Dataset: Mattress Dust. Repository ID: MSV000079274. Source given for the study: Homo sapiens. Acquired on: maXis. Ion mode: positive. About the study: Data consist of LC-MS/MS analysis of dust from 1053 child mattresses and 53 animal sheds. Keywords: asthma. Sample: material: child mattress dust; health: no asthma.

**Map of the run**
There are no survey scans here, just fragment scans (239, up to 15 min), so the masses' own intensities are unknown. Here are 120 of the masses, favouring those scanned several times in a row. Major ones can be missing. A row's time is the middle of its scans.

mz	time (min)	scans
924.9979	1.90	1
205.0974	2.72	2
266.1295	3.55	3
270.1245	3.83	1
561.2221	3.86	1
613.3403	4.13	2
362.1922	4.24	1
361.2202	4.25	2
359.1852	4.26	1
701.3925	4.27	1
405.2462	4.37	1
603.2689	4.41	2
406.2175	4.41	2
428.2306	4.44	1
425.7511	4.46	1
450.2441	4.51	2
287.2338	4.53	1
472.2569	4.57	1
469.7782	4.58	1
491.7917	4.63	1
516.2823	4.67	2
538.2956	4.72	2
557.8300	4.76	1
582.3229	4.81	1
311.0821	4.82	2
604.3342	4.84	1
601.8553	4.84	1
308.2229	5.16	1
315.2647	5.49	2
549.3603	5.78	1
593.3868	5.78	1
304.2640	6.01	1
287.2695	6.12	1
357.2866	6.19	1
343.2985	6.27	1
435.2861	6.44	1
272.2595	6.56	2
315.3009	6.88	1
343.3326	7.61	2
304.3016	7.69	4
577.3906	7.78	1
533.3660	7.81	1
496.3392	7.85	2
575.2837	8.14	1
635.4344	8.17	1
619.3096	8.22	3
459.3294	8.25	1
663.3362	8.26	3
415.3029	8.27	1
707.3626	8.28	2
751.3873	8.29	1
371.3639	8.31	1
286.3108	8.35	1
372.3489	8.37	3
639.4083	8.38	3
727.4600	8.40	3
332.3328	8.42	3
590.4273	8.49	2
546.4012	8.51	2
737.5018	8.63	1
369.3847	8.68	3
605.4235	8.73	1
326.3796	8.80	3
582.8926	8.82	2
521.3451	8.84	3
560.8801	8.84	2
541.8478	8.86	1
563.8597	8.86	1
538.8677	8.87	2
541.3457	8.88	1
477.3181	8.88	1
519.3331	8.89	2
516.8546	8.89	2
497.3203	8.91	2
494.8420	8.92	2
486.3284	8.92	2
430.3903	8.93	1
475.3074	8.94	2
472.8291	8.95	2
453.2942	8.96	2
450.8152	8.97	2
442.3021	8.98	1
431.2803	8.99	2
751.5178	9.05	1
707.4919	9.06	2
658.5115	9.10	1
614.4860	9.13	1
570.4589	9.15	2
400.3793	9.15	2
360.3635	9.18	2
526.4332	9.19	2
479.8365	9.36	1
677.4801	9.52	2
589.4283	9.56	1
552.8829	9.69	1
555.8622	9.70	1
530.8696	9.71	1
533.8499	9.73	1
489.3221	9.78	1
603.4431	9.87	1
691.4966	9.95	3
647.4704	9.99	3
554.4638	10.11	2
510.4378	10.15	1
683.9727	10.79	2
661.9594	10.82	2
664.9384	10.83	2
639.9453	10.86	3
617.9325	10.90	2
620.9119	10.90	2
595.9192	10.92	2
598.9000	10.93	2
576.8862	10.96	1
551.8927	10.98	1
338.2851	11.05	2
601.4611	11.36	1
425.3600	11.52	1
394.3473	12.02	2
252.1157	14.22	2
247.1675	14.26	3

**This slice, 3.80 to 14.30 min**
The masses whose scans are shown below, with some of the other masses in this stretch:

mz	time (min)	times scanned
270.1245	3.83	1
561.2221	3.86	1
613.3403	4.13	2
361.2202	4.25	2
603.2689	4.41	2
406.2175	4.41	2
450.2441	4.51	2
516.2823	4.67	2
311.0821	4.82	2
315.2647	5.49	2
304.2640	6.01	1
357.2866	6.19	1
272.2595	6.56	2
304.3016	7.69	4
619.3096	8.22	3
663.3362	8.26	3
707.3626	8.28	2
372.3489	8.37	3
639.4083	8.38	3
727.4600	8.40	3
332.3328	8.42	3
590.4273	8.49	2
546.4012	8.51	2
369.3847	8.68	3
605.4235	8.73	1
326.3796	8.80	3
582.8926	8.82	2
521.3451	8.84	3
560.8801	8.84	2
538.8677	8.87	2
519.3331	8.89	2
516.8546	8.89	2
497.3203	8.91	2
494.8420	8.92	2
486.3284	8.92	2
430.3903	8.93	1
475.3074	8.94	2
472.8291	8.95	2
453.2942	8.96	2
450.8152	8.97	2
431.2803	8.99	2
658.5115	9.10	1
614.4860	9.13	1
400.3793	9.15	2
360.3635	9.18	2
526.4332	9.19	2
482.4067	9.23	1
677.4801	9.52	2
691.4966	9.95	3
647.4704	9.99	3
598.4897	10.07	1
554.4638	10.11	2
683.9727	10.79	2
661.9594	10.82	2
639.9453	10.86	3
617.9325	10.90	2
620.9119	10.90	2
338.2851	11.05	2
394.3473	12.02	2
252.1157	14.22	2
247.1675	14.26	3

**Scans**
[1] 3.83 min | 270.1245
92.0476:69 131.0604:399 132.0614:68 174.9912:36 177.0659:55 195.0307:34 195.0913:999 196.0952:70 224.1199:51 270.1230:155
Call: Likely formula C15H15N3O2 ([M+H]+, ion C15H16N3O2+).
Structure candidates for C15H15N3O2 [M+H]+, most likely first:
  2-(dianilinomethylideneamino)acetic acid, O=C(O)CN=C(Nc1ccccc1)Nc1ccccc1 43%
  something else 57%

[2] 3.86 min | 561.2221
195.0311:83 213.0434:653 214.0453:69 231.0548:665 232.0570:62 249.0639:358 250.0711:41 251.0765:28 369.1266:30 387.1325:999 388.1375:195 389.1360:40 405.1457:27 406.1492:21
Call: Likely formula C15H15N3O2 ([2M+Na]+, ion C30H30N6NaO4+). Another ion of the same compound would help confirm this.

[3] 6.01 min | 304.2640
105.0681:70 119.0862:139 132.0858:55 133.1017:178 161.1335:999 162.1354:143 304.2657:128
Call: Ion formula C20H34NO+; adduct and structure open.

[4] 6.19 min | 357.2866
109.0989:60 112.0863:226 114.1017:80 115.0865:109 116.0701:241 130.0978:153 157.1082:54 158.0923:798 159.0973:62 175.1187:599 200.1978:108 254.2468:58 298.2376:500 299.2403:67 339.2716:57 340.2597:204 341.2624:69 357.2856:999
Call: Putatively Arg-C12:0 (C18H36N4O3, [M+H]+): C(CCC)CCCCCCCC(=O)NC(CCCN=C(N)N)C(=O)O The spectrum does not place double bonds or branches.

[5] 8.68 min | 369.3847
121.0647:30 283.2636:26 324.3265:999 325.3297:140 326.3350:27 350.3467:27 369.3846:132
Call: Precursor loses C2H7N to 324.3265. [M+H]+ of C23H48N2O; probably Stearamidopropyl dimethylamine, CCCCCCCCCCCCCCCCCC(=O)NCCCN(C)C or a near isomer.

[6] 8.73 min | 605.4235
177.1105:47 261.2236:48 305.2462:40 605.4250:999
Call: [M+Na]+ of C30H62O10; probably Polidocanol, CCCCCCCCCCCCOCCOCCOCCOCCOCCOCCOCCOCCOCCO or a near isomer. This scan alone may not settle the call.

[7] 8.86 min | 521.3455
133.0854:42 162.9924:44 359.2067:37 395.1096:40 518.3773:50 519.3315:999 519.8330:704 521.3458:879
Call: Likely formula C28H50O7 ([M+Na]+, ion C28H50NaO7+).

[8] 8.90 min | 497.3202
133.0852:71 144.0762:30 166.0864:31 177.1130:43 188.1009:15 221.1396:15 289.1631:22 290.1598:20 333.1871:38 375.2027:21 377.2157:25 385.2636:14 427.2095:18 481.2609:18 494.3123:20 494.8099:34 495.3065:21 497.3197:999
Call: Ranked ion formulas (unconfirmed): C26H45N2O7+ 0.10. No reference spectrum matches.

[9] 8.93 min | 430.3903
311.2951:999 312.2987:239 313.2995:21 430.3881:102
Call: Tentatively bis(2-hydroxyethyl)-methyl-(2-octadecanoyloxyethyl)azanium, CCCCCCCCCCCCCCCCCC(=O)OCC[N+](C)(CCO)CCO or a related isomer (C25H52NO4, [M]+).

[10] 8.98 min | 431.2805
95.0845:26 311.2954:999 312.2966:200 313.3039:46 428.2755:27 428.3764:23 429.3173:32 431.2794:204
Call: Tentative composition C26H39O5+. This scan alone may not settle the call.

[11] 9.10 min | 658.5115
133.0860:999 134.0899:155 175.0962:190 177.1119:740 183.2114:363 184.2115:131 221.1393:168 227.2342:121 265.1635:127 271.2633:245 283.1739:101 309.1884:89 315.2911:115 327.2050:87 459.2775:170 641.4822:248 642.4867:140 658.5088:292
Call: Precursor loses NH3 to 641.4822. Tentatively C13-Alcohol-10-ethoxylate, CCCCCCCCCCCCCOCCOCCOCCOCCOCCOCCOCCOCCOCCOCCO or a related isomer (C33H68O11, [M+NH4]+).
Structure candidates for C33H68O11 [M+NH4]+, most likely first:
  C13-Alcohol-10-ethoxylate, CCCCCCCCCCCCCOCCOCCOCCOCCOCCOCCOCCOCCOCCOCCO 41%
  CC(C)CCCCCCCCCCOCCOCCOCCOCCOCCOCCOCCOCCOCCOCCO 4%
  something else 55%

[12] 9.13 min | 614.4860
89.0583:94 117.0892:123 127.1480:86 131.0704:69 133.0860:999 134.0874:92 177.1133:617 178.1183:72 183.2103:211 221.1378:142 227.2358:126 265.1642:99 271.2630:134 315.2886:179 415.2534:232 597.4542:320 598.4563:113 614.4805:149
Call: Tentatively CCCCCCCCCCCCCOCCOCCOCCOCCOCCOCCOCCOCCOCCO or a related isomer (C31H64O10, [M+NH4]+). Likely class: Organooxygen compounds.
Structure candidates for C31H64O10 [M+NH4]+, most likely first:
  CCCCCCCCCCCCCOCCOCCOCCOCCOCCOCCOCCOCCOCCO 37%
  CC(C)CCCCCCCCCCOCCOCCOCCOCCOCCOCCOCCOCCOCCO 6%
  CCCCCCCCCCC(C)COCCOCCOCCOCCOCCOCCOCCOCCOCCO 4%
  something else 53%

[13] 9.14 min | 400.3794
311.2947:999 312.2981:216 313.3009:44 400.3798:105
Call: Tentatively 2-hydroxyethyl-dimethyl-(2-octadecanoyloxyethyl)azanium, CCCCCCCCCCCCCCCCCC(=O)OCC[N+](C)(C)CCO or a related isomer (C24H50NO3, [M]+).

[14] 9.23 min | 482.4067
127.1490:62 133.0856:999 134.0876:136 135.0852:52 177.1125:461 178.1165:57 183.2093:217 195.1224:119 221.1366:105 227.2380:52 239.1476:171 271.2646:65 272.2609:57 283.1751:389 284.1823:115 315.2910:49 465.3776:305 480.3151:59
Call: Precursor loses NH3 to 465.3776. Likely formula C25H52O7 ([M+NH4]+, ion C25H56NO7+).
Structure candidates for C25H52O7 [M+NH4]+, most likely first:
  CCCCCCCCCCCCCOCCOCCOCCOCCOCCOCCO 24%
  CCCCCCCCCCCC(C)OCCOCCOCCOCCOCCOCCO (in silico) 8%
  something else 68%

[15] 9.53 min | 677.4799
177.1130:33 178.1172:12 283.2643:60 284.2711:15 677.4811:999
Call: Tentatively CCCCCCCCCCCCCCOCCOCCOCCOCCOCCOCCOCCOCCOCCOCCO or a related isomer (C34H70O11, [M+Na]+). Another ion of the same compound would help confirm this.

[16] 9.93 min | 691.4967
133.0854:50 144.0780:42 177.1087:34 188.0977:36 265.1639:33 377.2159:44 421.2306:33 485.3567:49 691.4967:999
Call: Likely formula C35H72O11 ([M+Na]+, ion C35H72NaO11+). This scan alone may not settle the call.
Structure candidates for C35H72O11 [M+Na]+, most likely first:
  CCCCCCCCCCCCCCCOCCOCCOCCOCCOCCOCCOCCOCCOCCOCCO 32%
  CCCCCCCCCCCCCOCCOCCOCCOCCOCCOCCOCCOCCOCCOCCOCC 6%
  CCCCCCCCCCCCOCC(C)OCC(C)OCC(C)OCCOCCOCCOCCOCCOCCOCCO 3%
  something else 59%

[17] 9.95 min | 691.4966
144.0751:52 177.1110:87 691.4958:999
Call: Likely formula C35H72O11 ([M+Na]+, ion C35H72NaO11+). Another ion of the same compound would help confirm this.

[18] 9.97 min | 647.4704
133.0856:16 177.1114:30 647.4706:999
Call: Likely formula C33H68O10 ([M+Na]+, ion C33H68NaO10+). This scan alone may not settle the call.
Structure candidates for C33H68O10 [M+Na]+, most likely first:
  CCCCCCCCCCCCCCCOCCOCCOCCOCCOCCOCCOCCOCCOCCO 17%
  CCCCCCCCCCCCOCC(C)OCC(C)OCC(C)OCCOCCOCCOCCOCCOCCO 7%
  CCCCCCCCCCCCCOCCOCCOCCOCCOCCOCCOCCOCCOCCOCC 6%
  something else 70%

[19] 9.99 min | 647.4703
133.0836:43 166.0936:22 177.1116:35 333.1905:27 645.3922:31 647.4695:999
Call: Tentative composition C33H68NaO10+. This scan alone may not settle the call.

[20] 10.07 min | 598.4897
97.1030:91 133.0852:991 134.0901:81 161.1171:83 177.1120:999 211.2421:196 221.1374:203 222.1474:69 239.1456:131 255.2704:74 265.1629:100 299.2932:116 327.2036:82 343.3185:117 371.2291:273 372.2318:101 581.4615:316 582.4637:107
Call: Precursor loses NH3 to 581.4615. Tentatively CCCCCCCCCCCCCCCOCCOCCOCCOCCOCCOCCOCCOCCO or a related isomer (C31H64O9, [M+NH4]+).
Structure candidates for C31H64O9 [M+NH4]+, most likely first:
  CCCCCCCCCCCCCCCOCCOCCOCCOCCOCCOCCOCCOCCO 41%
  something else 59%

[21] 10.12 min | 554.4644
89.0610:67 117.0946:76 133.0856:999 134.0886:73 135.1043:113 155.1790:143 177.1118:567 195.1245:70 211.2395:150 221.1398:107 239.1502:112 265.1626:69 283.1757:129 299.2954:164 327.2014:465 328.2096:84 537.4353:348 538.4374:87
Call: Precursor loses NH3 to 537.4353. Tentatively CCCCCCCCCCCCCCCOCCOCCOCCOCCOCCOCCOCCO or a related isomer (C29H60O8, [M+NH4]+).

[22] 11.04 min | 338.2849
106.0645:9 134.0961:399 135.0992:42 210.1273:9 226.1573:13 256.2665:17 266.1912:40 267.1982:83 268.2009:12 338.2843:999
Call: [M+H]+ of C24H35N, probably CC(C)(C)CC(C)(C)c1ccc(Nc2ccc(C(C)(C)C)cc2)cc1.
Structure candidates for C24H35N [M+H]+, most likely first:
  CC(C)(C)CC(C)(C)c1ccc(Nc2ccc(C(C)(C)C)cc2)cc1 75%
  something else 25%

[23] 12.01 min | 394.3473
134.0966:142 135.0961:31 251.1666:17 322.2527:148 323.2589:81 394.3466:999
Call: Tentatively DODPA, CC(C)(C)CC(C)(C)c1ccc(Nc2ccc(C(C)(C)CC(C)(C)C)cc2)cc1 (C28H43N, [M+H]+).
Structure candidates for C28H43N [M+H]+, most likely first:
  DODPA, CC(C)(C)CC(C)(C)c1ccc(Nc2ccc(C(C)(C)CC(C)(C)C)cc2)cc1 70%
  CCCCCC(C)(C)c1ccc(Nc2ccc(C(C)(C)CCCCC)cc2)cc1 12%
  CCC(C)(C)C(C)(C)c1ccc(Nc2ccc(C(C)(C)C(C)(C)CC)cc2)cc1 4%
  something else 14%

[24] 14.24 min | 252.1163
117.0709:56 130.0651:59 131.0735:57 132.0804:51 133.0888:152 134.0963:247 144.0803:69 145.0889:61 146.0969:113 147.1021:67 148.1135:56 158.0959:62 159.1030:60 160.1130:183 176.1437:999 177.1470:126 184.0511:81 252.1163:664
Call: Ranked ion formulas (unconfirmed): C12H18N3OS+ 0.28. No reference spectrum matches.

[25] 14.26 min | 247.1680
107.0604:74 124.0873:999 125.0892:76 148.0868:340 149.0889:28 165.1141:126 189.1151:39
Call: Tentative composition C12H19N6+.

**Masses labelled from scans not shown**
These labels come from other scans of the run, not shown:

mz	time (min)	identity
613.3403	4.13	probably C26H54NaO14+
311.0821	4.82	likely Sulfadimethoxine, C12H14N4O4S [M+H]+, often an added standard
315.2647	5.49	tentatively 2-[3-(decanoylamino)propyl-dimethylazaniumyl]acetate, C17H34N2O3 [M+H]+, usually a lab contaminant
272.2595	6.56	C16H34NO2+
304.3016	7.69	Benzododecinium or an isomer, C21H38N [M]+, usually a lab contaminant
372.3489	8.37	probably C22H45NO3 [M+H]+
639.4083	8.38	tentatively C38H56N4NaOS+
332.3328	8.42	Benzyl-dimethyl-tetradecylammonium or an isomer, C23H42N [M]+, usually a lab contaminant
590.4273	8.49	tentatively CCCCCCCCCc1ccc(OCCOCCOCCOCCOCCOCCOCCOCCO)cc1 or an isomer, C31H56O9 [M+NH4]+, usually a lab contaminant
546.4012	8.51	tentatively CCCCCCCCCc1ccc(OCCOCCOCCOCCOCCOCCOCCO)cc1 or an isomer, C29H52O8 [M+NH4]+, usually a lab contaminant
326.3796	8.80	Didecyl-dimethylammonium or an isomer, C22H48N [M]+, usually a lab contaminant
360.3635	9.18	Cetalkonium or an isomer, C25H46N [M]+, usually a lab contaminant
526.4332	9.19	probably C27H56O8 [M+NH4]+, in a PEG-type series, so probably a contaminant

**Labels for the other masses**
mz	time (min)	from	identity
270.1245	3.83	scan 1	probably C15H15N3O2 [M+H]+
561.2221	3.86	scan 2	probably C15H15N3O2 [2M+Na]+
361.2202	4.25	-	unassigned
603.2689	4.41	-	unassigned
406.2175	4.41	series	likely a PEG-type polymer or detergent, one of a series with steps of C2H4O
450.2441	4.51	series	likely a PEG-type polymer or detergent, one of a series with steps of C2H4O
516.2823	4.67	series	likely a PEG-type polymer or detergent, one of a series with steps of C2H4O
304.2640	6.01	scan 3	C20H34NO+
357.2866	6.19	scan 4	putatively Arg-C12:0 or an isomer, C18H36N4O3 [M+H]+
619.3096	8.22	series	likely a PEG-type polymer or detergent, one of a series with steps of C2H4O
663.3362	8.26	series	likely a PEG-type polymer or detergent, one of a series with steps of C2H4O
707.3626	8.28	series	likely a PEG-type polymer or detergent, one of a series with steps of C2H4O
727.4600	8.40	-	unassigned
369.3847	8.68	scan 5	likely Stearamidopropyl dimethylamine or an isomer, C23H48N2O [M+H]+, usually a lab contaminant
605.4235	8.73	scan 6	likely Polidocanol or an isomer, C30H62O10 [M+Na]+, usually a lab contaminant
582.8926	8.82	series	likely a PEG-type polymer or detergent, one of a series with steps of C2H4O
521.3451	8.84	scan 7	probably C28H50O7 [M+Na]+
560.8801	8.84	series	likely a PEG-type polymer or detergent, one of a series with steps of C2H4O
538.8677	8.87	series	likely a PEG-type polymer or detergent, one of a series with steps of C2H4O
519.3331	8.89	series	likely a PEG-type polymer or detergent, one of a series with steps of C2H4O
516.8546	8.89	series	likely a PEG-type polymer or detergent, one of a series with steps of C2H4O
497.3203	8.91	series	likely a PEG-type polymer or detergent, one of a series with steps of C2H4O
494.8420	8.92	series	likely a PEG-type polymer or detergent, one of a series with steps of C2H4O
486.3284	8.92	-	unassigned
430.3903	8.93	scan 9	tentatively bis(2-hydroxyethyl)-methyl-(2-octadecanoyloxyethyl)azanium or an isomer, C25H52NO4 [M]+, usually a lab contaminant
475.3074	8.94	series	likely a PEG-type polymer or detergent, one of a series with steps of C2H4O
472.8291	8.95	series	likely a PEG-type polymer or detergent, one of a series with steps of C2H4O
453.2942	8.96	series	likely a PEG-type polymer or detergent, one of a series with steps of C2H4O
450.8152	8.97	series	likely a PEG-type polymer or detergent, one of a series with steps of C2H4O
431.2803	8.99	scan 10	tentatively C26H39O5+, in a PEG-type series, so probably a contaminant
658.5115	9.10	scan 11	tentatively C13-Alcohol-10-ethoxylate or an isomer, C33H68O11 [M+NH4]+, usually a lab contaminant
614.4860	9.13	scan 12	tentatively CCCCCCCCCCCCCOCCOCCOCCOCCOCCOCCOCCOCCOCCO or an isomer, C31H64O10 [M+NH4]+, usually a lab contaminant
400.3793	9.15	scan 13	tentatively 2-hydroxyethyl-dimethyl-(2-octadecanoyloxyethyl)azanium or an isomer, C24H50NO3 [M]+, usually a lab contaminant
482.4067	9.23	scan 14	probably C25H52O7 [M+NH4]+, in a PEG-type series, so probably a contaminant
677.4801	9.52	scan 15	tentatively CCCCCCCCCCCCCCOCCOCCOCCOCCOCCOCCOCCOCCOCCOCCO or an isomer, C34H70O11 [M+Na]+, usually a lab contaminant
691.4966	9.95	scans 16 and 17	probably C35H72O11 [M+Na]+
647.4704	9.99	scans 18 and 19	probably C33H68O10 [M+Na]+
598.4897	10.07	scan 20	tentatively CCCCCCCCCCCCCCCOCCOCCOCCOCCOCCOCCOCCOCCO or an isomer, C31H64O9 [M+NH4]+, usually a lab contaminant
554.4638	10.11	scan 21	tentatively CCCCCCCCCCCCCCCOCCOCCOCCOCCOCCOCCOCCO or an isomer, C29H60O8 [M+NH4]+, usually a lab contaminant
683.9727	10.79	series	likely a PEG-type polymer or detergent, one of a series with steps of C2H4O
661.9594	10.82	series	likely a PEG-type polymer or detergent, one of a series with steps of C2H4O
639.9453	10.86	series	likely a PEG-type polymer or detergent, one of a series with steps of C2H4O
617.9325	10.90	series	likely a PEG-type polymer or detergent, one of a series with steps of C2H4O
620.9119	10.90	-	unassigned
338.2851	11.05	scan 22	likely CC(C)(C)CC(C)(C)c1ccc(Nc2ccc(C(C)(C)C)cc2)cc1, C24H35N [M+H]+, usually a lab contaminant
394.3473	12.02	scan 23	tentatively DODPA, C28H43N [M+H]+, usually a lab contaminant
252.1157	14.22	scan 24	unassigned
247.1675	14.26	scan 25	tentatively C12H19N6+